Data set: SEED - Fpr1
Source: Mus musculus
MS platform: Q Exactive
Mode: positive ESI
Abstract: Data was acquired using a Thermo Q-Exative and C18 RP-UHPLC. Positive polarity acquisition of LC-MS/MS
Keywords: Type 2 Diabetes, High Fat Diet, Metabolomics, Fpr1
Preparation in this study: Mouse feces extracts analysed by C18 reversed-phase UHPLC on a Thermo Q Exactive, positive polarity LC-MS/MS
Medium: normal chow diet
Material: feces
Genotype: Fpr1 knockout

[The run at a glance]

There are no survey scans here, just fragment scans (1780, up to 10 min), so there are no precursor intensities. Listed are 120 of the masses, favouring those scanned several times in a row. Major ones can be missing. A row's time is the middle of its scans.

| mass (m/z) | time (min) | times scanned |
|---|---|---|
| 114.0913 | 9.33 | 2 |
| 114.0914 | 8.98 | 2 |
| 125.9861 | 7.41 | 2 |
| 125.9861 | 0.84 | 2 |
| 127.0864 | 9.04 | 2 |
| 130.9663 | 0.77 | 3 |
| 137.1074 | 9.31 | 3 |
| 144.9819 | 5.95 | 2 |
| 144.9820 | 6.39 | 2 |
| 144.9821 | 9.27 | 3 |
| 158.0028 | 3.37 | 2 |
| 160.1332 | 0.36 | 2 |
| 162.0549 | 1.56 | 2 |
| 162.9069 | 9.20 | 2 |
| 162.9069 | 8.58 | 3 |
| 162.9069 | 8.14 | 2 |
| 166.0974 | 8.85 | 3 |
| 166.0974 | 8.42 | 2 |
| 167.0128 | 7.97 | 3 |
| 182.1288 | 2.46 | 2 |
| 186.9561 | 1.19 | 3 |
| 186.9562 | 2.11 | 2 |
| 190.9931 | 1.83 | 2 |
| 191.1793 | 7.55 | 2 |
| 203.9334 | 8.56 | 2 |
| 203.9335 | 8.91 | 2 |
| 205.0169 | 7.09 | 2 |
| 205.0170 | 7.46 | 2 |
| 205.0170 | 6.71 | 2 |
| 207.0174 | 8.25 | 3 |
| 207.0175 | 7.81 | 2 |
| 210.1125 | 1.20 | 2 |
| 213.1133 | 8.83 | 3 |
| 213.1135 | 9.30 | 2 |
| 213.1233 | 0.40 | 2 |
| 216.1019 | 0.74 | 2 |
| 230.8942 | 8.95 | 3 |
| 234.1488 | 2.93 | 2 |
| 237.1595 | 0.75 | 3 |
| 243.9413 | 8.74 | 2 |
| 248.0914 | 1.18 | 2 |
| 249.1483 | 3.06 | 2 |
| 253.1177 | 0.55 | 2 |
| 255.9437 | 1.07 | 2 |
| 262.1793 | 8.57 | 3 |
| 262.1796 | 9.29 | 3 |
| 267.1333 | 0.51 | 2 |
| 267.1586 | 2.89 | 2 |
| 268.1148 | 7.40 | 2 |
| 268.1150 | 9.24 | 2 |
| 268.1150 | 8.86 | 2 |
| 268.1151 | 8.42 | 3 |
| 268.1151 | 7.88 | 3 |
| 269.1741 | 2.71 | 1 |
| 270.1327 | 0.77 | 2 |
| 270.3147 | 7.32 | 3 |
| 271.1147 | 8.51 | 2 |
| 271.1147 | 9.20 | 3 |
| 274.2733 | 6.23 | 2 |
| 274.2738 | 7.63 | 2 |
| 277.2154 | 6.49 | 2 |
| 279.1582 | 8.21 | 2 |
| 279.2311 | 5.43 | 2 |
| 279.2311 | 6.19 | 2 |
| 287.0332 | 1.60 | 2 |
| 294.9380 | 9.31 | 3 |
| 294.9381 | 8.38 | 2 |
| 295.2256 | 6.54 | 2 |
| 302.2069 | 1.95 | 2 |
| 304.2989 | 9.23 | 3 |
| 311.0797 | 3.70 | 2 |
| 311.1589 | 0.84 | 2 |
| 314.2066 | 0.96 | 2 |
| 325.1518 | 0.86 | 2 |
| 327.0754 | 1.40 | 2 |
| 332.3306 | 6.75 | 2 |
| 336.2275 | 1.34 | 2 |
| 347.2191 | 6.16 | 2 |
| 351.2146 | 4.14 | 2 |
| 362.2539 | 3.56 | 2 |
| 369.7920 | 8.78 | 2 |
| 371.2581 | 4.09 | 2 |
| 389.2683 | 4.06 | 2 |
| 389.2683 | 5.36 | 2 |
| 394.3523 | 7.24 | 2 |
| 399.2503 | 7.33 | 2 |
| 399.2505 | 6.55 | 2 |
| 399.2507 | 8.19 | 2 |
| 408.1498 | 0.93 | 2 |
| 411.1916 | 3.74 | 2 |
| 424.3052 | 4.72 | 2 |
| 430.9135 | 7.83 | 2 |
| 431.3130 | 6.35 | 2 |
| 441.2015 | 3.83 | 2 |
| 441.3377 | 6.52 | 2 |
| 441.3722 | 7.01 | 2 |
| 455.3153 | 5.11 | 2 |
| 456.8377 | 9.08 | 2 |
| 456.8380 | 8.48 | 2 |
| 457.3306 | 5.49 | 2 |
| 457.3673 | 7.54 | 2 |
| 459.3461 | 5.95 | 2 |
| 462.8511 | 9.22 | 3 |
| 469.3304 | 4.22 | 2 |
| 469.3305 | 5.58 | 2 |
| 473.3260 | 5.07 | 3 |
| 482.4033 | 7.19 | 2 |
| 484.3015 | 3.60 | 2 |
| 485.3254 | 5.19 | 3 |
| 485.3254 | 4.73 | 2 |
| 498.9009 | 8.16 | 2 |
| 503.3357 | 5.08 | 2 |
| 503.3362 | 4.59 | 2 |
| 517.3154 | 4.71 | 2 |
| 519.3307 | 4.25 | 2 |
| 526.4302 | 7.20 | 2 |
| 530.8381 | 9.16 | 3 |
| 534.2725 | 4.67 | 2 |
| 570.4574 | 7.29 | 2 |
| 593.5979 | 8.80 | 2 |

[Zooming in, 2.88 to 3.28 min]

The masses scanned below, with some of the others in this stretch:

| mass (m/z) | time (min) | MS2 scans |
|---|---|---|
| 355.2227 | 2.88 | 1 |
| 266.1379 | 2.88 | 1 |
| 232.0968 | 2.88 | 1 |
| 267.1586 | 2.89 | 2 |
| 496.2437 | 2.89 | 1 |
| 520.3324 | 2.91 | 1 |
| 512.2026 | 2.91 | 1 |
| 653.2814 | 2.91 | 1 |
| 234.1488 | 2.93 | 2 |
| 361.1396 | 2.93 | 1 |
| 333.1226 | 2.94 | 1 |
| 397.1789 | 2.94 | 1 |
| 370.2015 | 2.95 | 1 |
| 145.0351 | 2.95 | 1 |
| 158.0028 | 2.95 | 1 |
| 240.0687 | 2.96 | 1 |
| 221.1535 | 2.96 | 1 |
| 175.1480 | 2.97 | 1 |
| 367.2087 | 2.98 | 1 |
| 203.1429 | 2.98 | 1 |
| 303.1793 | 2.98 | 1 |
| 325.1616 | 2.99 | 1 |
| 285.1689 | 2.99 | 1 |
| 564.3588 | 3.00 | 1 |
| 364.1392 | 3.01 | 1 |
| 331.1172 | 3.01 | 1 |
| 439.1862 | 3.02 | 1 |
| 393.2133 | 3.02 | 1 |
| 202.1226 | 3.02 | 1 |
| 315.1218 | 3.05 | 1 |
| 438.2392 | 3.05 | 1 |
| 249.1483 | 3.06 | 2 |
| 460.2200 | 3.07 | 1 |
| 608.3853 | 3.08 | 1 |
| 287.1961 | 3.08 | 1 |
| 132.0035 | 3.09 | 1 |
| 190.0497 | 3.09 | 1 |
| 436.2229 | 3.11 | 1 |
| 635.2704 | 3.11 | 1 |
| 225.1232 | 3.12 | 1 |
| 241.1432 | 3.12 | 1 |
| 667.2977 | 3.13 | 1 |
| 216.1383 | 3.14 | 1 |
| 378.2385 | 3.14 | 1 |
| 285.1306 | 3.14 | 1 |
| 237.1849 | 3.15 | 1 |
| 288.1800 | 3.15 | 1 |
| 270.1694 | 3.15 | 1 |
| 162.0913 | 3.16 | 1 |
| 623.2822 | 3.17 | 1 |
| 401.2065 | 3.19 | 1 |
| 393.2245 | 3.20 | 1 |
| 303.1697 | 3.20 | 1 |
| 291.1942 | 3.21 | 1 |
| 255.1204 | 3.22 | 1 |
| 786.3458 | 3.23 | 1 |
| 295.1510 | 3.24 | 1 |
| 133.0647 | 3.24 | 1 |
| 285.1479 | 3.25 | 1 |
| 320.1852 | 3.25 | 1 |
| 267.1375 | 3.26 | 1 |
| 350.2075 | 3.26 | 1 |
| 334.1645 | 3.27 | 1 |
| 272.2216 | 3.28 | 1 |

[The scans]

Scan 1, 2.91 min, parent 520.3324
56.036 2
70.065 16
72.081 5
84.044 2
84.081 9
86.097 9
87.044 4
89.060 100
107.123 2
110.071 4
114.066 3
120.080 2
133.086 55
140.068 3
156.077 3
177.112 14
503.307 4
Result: [M+NH4]+ of C22H46O12: undecaethylene glycol, OCCOCCOCCOCCOCCOCCOCCOCCOCCOCCOCCO. (p = 0.93). Class: Organooxygen compounds.
Ranked candidates for C22H46O12 [M+NH4]+: 93% undecaethylene glycol, OCCOCCOCCOCCOCCOCCOCCOCCOCCOCCOCCO; 7% something else
Assigned peaks: 89.060 C4H9O2+ (piece *CCOCCO); 133.086 C6H13O3+ (piece *CCOCCOCCO); 177.112 C8H17O4+ (piece *CCOCCOCCOCCO)

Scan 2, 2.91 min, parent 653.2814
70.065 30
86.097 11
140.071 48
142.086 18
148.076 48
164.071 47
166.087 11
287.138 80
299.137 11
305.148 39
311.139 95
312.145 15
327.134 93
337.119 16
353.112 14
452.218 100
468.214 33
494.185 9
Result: Formula C36H39F3N2O6 ([M+H]+), rings plus double bonds: 17. No structure assigned.
Assigned peaks: 70.065 C4H8N+; 86.097 C5H12N+; 140.071 C7H10NO2+; 142.086 C7H12NO2+; 299.137 C15H18F3N2O+

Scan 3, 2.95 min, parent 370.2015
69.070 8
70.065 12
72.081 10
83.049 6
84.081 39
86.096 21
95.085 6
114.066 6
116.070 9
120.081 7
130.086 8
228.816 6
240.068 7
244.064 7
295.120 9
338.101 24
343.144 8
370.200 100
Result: Low-mass fragments fit 120.081 C8H10N+, 116.070 C5H10NO2+, 114.066 C4H8N3O+, 95.085 C7H11+, 86.096 C5H12N+, 84.081 C5H10N+, 83.049 C5H7O+, 72.081 C4H10N+, 70.065 C4H8N+, 69.070 C5H9+. Possible markers: 120.081 (phenylalanine immonium), 86.096 (leucine or isoleucine immonium), 84.081 (lysine or pipecolate immonium).

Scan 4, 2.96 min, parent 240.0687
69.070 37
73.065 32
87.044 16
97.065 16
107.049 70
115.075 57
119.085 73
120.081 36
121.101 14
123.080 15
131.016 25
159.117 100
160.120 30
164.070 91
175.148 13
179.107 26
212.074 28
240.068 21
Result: Losses from the precursor: CO to 212.074. Low-mass fragments fit 121.101 C9H13+, 120.081 C8H10N+, 119.085 C9H11+, 115.075 C6H11O2+, 107.049 C7H7O+, 87.044 C4H7O2+, 73.065 C4H9O+, 69.070 C5H9+. Possible markers: 120.081 (phenylalanine immonium).

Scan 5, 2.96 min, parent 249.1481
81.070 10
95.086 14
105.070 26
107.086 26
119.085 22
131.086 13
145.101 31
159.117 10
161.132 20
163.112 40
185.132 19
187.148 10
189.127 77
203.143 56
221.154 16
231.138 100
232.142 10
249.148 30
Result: Composition C15H21O3+; not identified further. (p = 1.00). Class: Prenol lipids.
Assigned peaks: 81.070 C6H9+; 95.086 C7H11+; 105.070 C8H9+; 107.086 C8H11+; 119.085 C9H11+; 131.086 C10H11+; 145.101 C11H13+; 159.117 C12H15+ (loss of C3H6O3); 161.132 C12H17+ (loss of C3H4O3); 163.112 C11H15O+ (loss of C4H6O2); 185.132 C14H17+ (loss of CH2O2 + H2O); 187.148 C14H19+ (loss of CH2O3); 189.127 C13H17O+ (loss of C2H4O2); 203.143 C14H19O+ (loss of CH2O2); 221.154 C14H21O2+ (loss of CO); 231.138 C15H19O2+ (loss of H2O); 249.148 precursor

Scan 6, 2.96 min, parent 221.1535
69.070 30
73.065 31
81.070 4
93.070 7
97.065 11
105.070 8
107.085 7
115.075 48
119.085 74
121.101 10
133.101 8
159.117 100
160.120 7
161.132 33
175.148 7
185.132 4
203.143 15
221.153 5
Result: Composition C14H21O2+; not identified further. (p = 1.00).
Assigned peaks: 69.070 C5H9+; 73.065 C4H9O+; 81.070 C6H9+; 93.070 C7H9+; 97.065 C6H9O+; 105.070 C8H9+; 107.085 C8H11+; 115.075 C6H11O2+; 119.085 C9H11+; 121.101 C9H13+; 133.101 C10H13+ (loss of C4H8O2); 159.117 C12H15+ (loss of C2H6O2); 161.132 C12H17+ (loss of C2H4O2); 175.148 C13H19+ (loss of CH2O2); 185.132 C14H17+ (loss of 2 H2O); 203.143 C14H19O+ (loss of H2O); 221.153 precursor

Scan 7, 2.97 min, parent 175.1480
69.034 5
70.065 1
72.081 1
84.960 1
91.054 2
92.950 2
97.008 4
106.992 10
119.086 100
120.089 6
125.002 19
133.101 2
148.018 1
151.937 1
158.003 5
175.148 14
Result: Best ion formula, uncertain: C13H19+. This scan alone may not settle the call. (p = 0.72).
Assigned peaks: 119.086 C9H11+ (loss of C4H8); 175.148 precursor

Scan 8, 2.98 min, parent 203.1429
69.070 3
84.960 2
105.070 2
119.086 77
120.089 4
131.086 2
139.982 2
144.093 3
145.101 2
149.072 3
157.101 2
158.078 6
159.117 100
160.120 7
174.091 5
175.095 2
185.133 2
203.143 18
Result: Composition C14H19O+; not identified further. (p = 0.99).
Assigned peaks: 119.086 C9H11+ (loss of C5H8O); 159.117 C12H15+ (loss of C2H4O); 203.143 precursor

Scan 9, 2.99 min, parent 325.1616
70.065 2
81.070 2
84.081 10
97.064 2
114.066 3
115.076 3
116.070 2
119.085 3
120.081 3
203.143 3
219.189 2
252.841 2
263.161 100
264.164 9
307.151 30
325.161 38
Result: Likely formula C15H26O6 ([M+Na]+, ion C15H26NaO6+). (p = 0.97).
Assigned peaks: 263.161 C14H24NaO3+ (loss of CH2O3); 307.151 C15H24NaO5+ (loss of H2O); 325.161 precursor

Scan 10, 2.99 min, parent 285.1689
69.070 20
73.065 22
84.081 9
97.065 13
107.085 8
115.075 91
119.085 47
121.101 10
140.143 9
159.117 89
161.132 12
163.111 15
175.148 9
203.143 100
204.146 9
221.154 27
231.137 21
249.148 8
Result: Likely formula C15H24O5 ([M+H]+, ion C15H25O5+). (p = 0.77).
Assigned peaks: 69.070 C5H9+; 73.065 C4H9O+; 97.065 C6H9O+; 107.085 C8H11+; 115.075 C6H11O2+; 119.085 C9H11+; 121.101 C9H13+; 159.117 C12H15+; 161.132 C12H17+; 163.111 C11H15O+; 175.148 C13H19+; 203.143 C14H19O+; 221.154 C14H21O2+ (loss of CH2O2 + H2O); 231.137 C15H19O2+ (loss of 3 H2O); 249.148 C15H21O3+ (loss of 2 H2O)

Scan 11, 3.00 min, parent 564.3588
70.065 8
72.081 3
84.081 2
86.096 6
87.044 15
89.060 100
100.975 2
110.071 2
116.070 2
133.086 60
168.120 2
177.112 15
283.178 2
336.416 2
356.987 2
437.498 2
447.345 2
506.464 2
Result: [M+NH4]+ of C24H50O13, probably dodecaethylene glycol, OCCOCCOCCOCCOCCOCCOCCOCCOCCOCCOCCOCCO. (p = 0.74). Class: Organooxygen compounds.
Ranked candidates for C24H50O13 [M+NH4]+: 74% dodecaethylene glycol, OCCOCCOCCOCCOCCOCCOCCOCCOCCOCCOCCOCCO; 26% something else
Assigned peaks: 87.044 C4H7O2+; 89.060 C4H9O2+ (piece *CCOCCO); 133.086 C6H13O3+ (piece *CCOCCOCCO); 177.112 C8H17O4+ (piece *CCOCCOCCOCCO)

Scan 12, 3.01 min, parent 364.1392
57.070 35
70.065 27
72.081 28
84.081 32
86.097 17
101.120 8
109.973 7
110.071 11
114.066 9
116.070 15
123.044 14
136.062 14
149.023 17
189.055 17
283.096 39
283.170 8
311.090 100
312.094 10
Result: Candidate ion formulas, none certain: C18H22NO7+, score 0.80. Under C18H22NO7+: fragments: 311.090 C18H15O5+, 283.096 C17H15O4+, 189.055 C11H9O3+, 149.023 C8H5O3+, 123.044 C7H7O2+, 116.070 C5H10NO2+, 86.097 C5H12N+, 84.081 C5H10N+, 72.081 C4H10N+, 70.065 C4H8N+, 57.070 C4H9+.

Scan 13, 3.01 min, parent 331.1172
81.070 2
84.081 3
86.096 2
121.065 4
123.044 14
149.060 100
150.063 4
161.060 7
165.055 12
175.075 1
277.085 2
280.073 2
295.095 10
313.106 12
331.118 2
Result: Likely formula C18H18O6 ([M+H]+, ion C18H19O6+). (p = 0.99). Class: Furanoid lignans.
Ranked candidates for C18H18O6 [M+H]+: 13% 3,4-bis[(3,4-dihydroxyphenyl)methyl]oxolan-2-one, O=C1OCC(Cc2ccc(O)c(O)c2)C1Cc1ccc(O)c(O)c1; 6% O=C1OCC(Cc2cc(O)cc(O)c2)C1Cc1cc(O)cc(O)c1 (in silico); 81% something else
Assigned peaks: 121.065 C8H9O+; 123.044 C7H7O2+; 149.060 C9H9O2+; 161.060 C10H9O2+; 165.055 C9H9O3+; 295.095 C18H15O4+ (loss of 2 H2O); 313.106 C18H17O5+ (loss of H2O); 331.118 precursor

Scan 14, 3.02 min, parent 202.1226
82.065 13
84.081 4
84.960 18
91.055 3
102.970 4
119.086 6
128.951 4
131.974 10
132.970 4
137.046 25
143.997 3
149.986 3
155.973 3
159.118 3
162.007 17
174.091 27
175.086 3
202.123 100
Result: Best ion formula, uncertain: C13H16NO+.

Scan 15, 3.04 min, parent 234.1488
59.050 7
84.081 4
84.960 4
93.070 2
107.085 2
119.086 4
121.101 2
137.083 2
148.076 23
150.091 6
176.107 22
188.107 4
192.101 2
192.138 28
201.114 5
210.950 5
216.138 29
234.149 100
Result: Composition C14H20NO2+; not identified further. (p = 0.97).
Assigned peaks: 59.050 C3H7O+; 84.081 C5H10N+; 93.070 C7H9+; 107.085 C8H11+; 119.086 C9H11+; 121.101 C9H13+; 148.076 C9H10NO+ (loss of C5H10O); 150.091 C9H12NO+ (loss of C5H8O); 176.107 C11H14NO+ (loss of C3H6O); 188.107 C12H14NO+ (loss of C2H6O); 192.101 C11H14NO2+ (loss of C3H6); 192.138 C12H18NO+ (loss of C2H2O); 201.114 C13H15NO+•; 216.138 C14H18NO+ (loss of H2O); 234.149 precursor

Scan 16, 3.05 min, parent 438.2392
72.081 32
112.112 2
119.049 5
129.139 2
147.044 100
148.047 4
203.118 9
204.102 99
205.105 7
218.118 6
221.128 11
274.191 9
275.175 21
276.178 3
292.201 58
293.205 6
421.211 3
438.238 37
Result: Neutral formula C25H31N3O4 ([M+H]+); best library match Dicoumaroyl Spermidine, SMILES O=C(C=Cc1ccc(O)cc1)NCCCCNCCCNC(=O)C=Cc1ccc(O)cc1. (Benzenoids > Benzene and substituted derivatives).
Assigned peaks: 72.081 C4H10N+; 119.049 C8H7O+ (piece *C=Cc1ccc(O)cc1); 129.139 C7H17N2+; 147.044 C9H7O2+ coumaroyl acylium; 203.118 C12H15N2O+; 204.102 C12H14NO2+ (piece *CCCNC(=O)C=Cc1ccc(O)cc1); 221.128 C12H17N2O2+ (piece *NCCCNC(=O)C=Cc1ccc(O)cc1); 274.191 C16H24N3O+; 275.175 C16H23N2O2+; 292.201 C16H26N3O2+; 421.211 C25H29N2O4+ (loss of NH3); 438.238 precursor

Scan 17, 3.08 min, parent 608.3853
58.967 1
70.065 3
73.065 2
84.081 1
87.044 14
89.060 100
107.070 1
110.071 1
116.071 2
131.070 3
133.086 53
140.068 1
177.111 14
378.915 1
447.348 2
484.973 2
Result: [M+NH4]+ of C26H54O14: HO-PEG13-OH, OCCOCCOCCOCCOCCOCCOCCOCCOCCOCCOCCOCCOCCO. (p = 0.97). Class: Organooxygen compounds.
Ranked candidates for C26H54O14 [M+NH4]+: 97% HO-PEG13-OH, OCCOCCOCCOCCOCCOCCOCCOCCOCCOCCOCCOCCOCCO; 3% something else
Assigned peaks: 87.044 C4H7O2+; 89.060 C4H9O2+ (piece *CCOCCO); 133.086 C6H13O3+ (piece *CCOCCOCCO); 177.111 C8H17O4+ (piece *CCOCCOCCOCCO)

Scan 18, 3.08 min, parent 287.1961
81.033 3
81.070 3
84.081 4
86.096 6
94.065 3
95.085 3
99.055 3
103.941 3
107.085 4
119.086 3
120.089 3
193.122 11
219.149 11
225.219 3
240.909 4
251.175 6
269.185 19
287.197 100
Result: Best ion formula, uncertain: C14H27N2O4+. (p = 0.65).
Assigned peaks: 81.033 C5H5O+; 81.070 C6H9+; 84.081 C5H10N+; 86.096 C5H12N+; 94.065 C6H8N+; 95.085 C7H11+; 99.055 C4H7N2O+; 107.085 C8H11+; 119.086 C9H11+; 193.122 C12H17O2+; 219.149 C13H19N2O+; 251.175 C14H23N2O2+ (loss of 2 H2O); 269.185 C14H25N2O3+ (loss of H2O); 287.197 precursor

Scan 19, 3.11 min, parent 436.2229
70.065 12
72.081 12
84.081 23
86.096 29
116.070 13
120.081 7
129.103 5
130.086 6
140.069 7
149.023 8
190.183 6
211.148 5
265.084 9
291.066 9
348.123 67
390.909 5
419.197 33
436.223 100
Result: Likely formula C25H29N3O4 ([M+H]+, ion C25H30N3O4+). This scan alone may not settle the call. (p = 0.89).
Ranked candidates for C25H29N3O4 [M+H]+: 20% Cadabicine, O=C1C=Cc2ccc(O)c(c2)Oc2ccc(cc2)C=CC(=O)NCCCNCCCCN1; 6% O=C1C=Cc2ccc(cc2)Oc2cc(ccc2O)C=CC(=O)NCCCNCCCCN1 (in silico); 74% something else
Assigned peaks: 70.065 C4H8N+; 72.081 C4H10N+; 84.081 C5H10N+; 86.096 C5H12N+; 116.070 C5H10NO2+; 120.081 C8H10N+; 129.103 C6H13N2O+; 130.086 C6H12NO2+; 149.023 C8H5O3+; 211.148 C16H19+; 265.084 C15H11N3O2+•; 291.066 C18H11O4+; 348.123 C21H18NO4+ (loss of C4H12N2); 419.197 C25H27N2O4+ (loss of NH3); 436.223 precursor

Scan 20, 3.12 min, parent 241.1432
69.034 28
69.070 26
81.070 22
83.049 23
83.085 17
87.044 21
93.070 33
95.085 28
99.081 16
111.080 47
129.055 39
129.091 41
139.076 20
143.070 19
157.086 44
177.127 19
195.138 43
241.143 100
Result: Likely formula C13H20O4 ([M+H]+, ion C13H21O4+). (p = 0.90).
Assigned peaks: 69.034 C4H5O+; 69.070 C5H9+; 81.070 C6H9+; 83.049 C5H7O+; 83.085 C6H11+; 87.044 C4H7O2+; 93.070 C7H9+; 95.085 C7H11+; 99.081 C6H11O+; 111.080 C7H11O+; 129.055 C6H9O3+; 129.091 C7H13O2+; 139.076 C8H11O2+; 143.070 C7H11O3+ (loss of C6H10O); 157.086 C8H13O3+ (loss of C5H8O); 177.127 C12H17O+ (loss of CH2O2 + H2O); 195.138 C12H19O2+ (loss of CH2O2); 241.143 precursor

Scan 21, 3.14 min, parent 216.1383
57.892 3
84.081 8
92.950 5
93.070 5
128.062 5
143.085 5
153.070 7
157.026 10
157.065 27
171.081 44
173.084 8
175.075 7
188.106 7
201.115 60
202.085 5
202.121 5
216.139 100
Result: Best ion formula, uncertain: C14H18NO+. (p = 0.81).
Assigned peaks: 84.081 C5H10N+; 93.070 C7H9+; 143.085 C11H11+ (loss of C3H7NO); 153.070 C12H9+; 157.065 C11H9O+ (loss of C3H9N); 171.081 C12H11O+ (loss of C2H7N); 188.106 C12H14NO+ (loss of C2H4); 201.115 C13H15NO+•; 216.139 precursor

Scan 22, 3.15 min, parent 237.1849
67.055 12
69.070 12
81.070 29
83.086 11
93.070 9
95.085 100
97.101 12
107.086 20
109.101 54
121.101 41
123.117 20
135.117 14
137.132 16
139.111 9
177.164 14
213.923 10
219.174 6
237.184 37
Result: Likely formula C15H24O2 ([M+H]+, ion C15H25O2+). (p = 0.86).
Assigned peaks: 67.055 C5H7+; 69.070 C5H9+; 81.070 C6H9+; 83.086 C6H11+; 93.070 C7H9+; 95.085 C7H11+; 97.101 C7H13+; 107.086 C8H11+; 109.101 C8H13+; 121.101 C9H13+; 123.117 C9H15+; 135.117 C10H15+; 137.132 C10H17+; 139.111 C9H15O+ (loss of C6H10O); 177.164 C13H21+ (loss of C2H4O2); 219.174 C15H23O+ (loss of H2O); 237.184 precursor

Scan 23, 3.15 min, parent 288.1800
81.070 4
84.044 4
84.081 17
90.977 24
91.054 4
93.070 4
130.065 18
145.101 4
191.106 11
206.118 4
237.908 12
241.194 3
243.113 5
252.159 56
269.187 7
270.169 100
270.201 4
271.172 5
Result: Likely formula C14H25NO5 ([M+H]+, ion C14H26NO5+). (p = 0.90).
Ranked candidates for C14H25NO5 [M+H]+: 11% O=C(O)CCCCCCCC(=O)CCC(=O)NCCO; 89% something else
Assigned peaks: 81.070 C6H9+; 84.044 C4H6NO+; 84.081 C5H10N+; 130.065 C9H8N+; 145.101 C11H13+; 191.106 C12H15O2+; 206.118 C12H16NO2+; 252.159 C14H22NO3+ (loss of 2 H2O); 270.169 C14H24NO4+ (loss of H2O)

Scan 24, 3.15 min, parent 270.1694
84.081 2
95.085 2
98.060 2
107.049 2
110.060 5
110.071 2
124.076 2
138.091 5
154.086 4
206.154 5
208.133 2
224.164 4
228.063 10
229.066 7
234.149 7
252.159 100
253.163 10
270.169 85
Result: Elutes with scan 23, and together they fit one molecule, C14H25NO5, as [M+H]+ there and [M+H-H2O]+ here. So this ion is probably C14H24NO4+.
Assigned peaks: 110.060 C6H8NO+; 138.091 C8H12NO+; 154.086 C8H12NO2+; 206.154 C13H20NO+ (loss of CH2O2 + H2O); 224.164 C13H22NO2+ (loss of CH2O2); 234.149 C14H20NO2+ (loss of 2 H2O); 252.159 C14H22NO3+ (loss of H2O); 270.169 precursor

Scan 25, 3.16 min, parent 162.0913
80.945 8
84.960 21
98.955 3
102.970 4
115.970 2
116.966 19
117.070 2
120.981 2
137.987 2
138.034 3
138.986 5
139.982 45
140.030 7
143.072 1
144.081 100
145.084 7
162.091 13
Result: [M+H]+ of C10H11NO, probably Indole-3-ethanol, OCCc1c[nH]c2ccccc12. (p = 0.72). Class: Indoles and derivatives.
Ranked candidates for C10H11NO [M+H]+: 72% Indole-3-ethanol, OCCc1c[nH]c2ccccc12; 28% something else
Assigned peaks: 144.081 C10H10N+ (loss of H2O); 162.091 precursor

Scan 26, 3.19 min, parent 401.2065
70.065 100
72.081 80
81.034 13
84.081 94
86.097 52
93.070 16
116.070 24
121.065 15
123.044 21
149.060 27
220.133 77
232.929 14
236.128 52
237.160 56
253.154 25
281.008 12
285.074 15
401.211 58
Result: Likely formula C22H28N2O5 ([M+H]+, ion C22H29N2O5+). (p = 0.84).
Ranked candidates for C22H28N2O5 [M+H]+: 22% O=C(CCc1ccc(O)cc1)NCCCCNC(=O)CCc1ccc(O)c(O)c1 (in silico); 78% something else
Assigned peaks: 70.065 C4H8N+; 72.081 C4H10N+; 81.034 C5H5O+; 84.081 C5H10N+; 86.097 C5H12N+; 93.070 C7H9+; 116.070 C5H10NO2+; 121.065 C8H9O+; 123.044 C7H7O2+; 149.060 C9H9O2+; 220.133 C13H18NO2+; 236.128 C13H18NO3+; 237.160 C13H21N2O2+; 253.154 C13H21N2O3+; 401.211 precursor

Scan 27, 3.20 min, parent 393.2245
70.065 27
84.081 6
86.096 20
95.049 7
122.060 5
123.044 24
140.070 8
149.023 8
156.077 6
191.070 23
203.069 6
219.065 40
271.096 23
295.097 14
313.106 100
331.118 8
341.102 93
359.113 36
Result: Low-mass fragments fit 156.077 C6H10N3O2+, 123.044 C7H7O2+, 122.060 C7H8NO+, 95.049 C6H7O+, 86.096 C5H12N+, 84.081 C5H10N+, 70.065 C4H8N+. Possible markers: 86.096 (leucine or isoleucine immonium), 70.065 (proline immonium).

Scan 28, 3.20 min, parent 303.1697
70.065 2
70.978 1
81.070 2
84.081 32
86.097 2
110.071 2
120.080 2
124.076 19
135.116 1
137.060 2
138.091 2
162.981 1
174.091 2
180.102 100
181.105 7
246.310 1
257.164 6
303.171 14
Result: Best ion formula, uncertain: C17H23N2O3+. (p = 0.53).
Assigned peaks: 84.081 C5H10N+; 124.076 C7H10NO+; 180.102 C10H14NO2+; 257.164 C16H21N2O+ (loss of CH2O2); 303.171 precursor

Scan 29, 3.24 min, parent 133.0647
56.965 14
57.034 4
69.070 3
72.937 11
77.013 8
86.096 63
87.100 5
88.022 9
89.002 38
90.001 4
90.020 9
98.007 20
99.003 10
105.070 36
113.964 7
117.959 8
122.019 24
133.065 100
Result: Losses from the precursor: CO to 105.070. Low-mass fragments fit 105.070 C8H9+, 86.096 C5H12N+, 69.070 C5H9+. Possible markers: 86.096 (leucine or isoleucine immonium).

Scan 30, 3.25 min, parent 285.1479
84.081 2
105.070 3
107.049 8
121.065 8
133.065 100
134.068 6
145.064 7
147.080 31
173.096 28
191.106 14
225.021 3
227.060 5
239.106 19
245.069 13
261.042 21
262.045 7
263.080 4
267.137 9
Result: Best ion formula, uncertain: C18H21O3+. (p = 0.84).
Assigned peaks: 107.049 C7H7O+; 121.065 C8H9O+; 133.065 C9H9O+; 145.064 C10H9O+; 147.080 C10H11O+; 173.096 C12H13O+; 191.106 C12H15O2+ (loss of C6H6O); 239.106 C16H15O2+ (loss of C2H6O); 267.137 C18H19O2+ (loss of H2O)

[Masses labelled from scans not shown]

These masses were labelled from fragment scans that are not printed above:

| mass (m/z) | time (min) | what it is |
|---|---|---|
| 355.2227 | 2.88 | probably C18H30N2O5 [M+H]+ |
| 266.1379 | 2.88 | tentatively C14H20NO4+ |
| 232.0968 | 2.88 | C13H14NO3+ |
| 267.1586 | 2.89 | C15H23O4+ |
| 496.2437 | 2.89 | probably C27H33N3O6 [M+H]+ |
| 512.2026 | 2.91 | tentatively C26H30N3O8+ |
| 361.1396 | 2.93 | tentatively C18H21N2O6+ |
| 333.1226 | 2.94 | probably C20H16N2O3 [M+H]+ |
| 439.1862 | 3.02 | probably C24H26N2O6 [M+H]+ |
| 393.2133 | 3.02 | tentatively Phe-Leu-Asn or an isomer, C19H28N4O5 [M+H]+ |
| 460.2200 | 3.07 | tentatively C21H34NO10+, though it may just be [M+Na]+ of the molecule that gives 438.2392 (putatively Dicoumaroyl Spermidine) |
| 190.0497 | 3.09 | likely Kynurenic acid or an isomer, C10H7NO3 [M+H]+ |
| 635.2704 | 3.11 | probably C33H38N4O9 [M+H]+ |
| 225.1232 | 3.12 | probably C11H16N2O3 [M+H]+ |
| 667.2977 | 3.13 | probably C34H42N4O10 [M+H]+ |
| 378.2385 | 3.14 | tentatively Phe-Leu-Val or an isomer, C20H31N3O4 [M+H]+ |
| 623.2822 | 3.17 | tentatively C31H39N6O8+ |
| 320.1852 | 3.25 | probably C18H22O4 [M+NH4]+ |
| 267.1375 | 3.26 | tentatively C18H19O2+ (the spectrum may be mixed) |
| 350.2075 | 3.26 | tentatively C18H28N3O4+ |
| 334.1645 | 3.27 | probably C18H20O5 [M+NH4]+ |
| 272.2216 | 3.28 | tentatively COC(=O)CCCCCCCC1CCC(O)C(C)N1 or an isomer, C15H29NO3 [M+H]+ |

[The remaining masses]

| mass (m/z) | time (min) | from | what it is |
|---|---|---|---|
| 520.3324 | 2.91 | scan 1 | undecaethylene glycol, C22H46O12 [M+NH4]+, usually a lab contaminant |
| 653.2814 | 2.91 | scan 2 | probably C36H39F3N2O6 [M+H]+ |
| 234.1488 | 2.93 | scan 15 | C14H20NO2+ |
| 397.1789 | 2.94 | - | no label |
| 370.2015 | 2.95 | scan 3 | no label |
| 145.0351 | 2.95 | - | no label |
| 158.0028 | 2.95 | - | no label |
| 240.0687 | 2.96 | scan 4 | no label |
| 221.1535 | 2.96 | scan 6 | C14H21O2+ |
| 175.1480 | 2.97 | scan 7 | tentatively C13H19+ |
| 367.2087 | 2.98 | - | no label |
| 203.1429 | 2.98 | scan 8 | C14H19O+ |
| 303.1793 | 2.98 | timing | probably [M+H]+ of the molecule that gives 325.1616 (C15H26O6) |
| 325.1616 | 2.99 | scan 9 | probably C15H26O6 [M+Na]+ |
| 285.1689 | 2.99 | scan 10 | probably C15H24O5 [M+H]+ |
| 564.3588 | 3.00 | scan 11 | likely dodecaethylene glycol, C24H50O13 [M+NH4]+, usually a lab contaminant |
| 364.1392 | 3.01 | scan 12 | no label |
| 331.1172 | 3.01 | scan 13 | probably C18H18O6 [M+H]+ |
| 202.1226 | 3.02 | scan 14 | tentatively C13H16NO+ |
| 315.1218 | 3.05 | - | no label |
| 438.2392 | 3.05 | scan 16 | putatively Dicoumaroyl Spermidine, C25H31N3O4 [M+H]+ |
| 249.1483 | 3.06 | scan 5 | C15H21O3+ |
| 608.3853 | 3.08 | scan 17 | HO-PEG13-OH, C26H54O14 [M+NH4]+, usually a lab contaminant |
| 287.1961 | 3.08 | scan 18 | tentatively C14H27N2O4+ |
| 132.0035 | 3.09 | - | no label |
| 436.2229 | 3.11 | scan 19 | probably C25H29N3O4 [M+H]+ |
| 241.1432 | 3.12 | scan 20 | probably C13H20O4 [M+H]+ |
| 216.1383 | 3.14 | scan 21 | tentatively C14H18NO+ |
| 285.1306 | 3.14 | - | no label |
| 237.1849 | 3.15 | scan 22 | probably C15H24O2 [M+H]+ |
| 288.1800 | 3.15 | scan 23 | probably C14H25NO5 [M+H]+ |
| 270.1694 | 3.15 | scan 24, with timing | probably [M+H-H2O]+ of the molecule that gives 288.1800 (C14H25NO5) |
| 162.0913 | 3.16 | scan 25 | likely Indole-3-ethanol, C10H11NO [M+H]+ |
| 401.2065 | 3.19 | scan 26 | probably C22H28N2O5 [M+H]+ |
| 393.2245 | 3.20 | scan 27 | no label |
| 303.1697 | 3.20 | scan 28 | tentatively C17H23N2O3+ |
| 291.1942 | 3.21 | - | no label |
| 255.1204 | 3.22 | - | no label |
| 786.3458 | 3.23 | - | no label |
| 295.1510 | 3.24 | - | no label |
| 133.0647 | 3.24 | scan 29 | no label |
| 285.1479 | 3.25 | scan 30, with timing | probably [M+H-H2O]+ of the molecule that gives 320.1852 (C18H22O4) |

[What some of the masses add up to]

- At 2.99 min, 2 masses probably come from one molecule, C15H26O6: 325.1616 [M+Na]+ and 303.1793 [M+H]+.
- At 3.15 min, 2 masses probably come from one molecule, C14H25NO5: 288.1800 [M+H]+ and 270.1694 [M+H-H2O]+.
- At 3.25 min, 2 masses probably come from one molecule, C18H22O4: 320.1852 [M+NH4]+ and 285.1479 [M+H-H2O]+.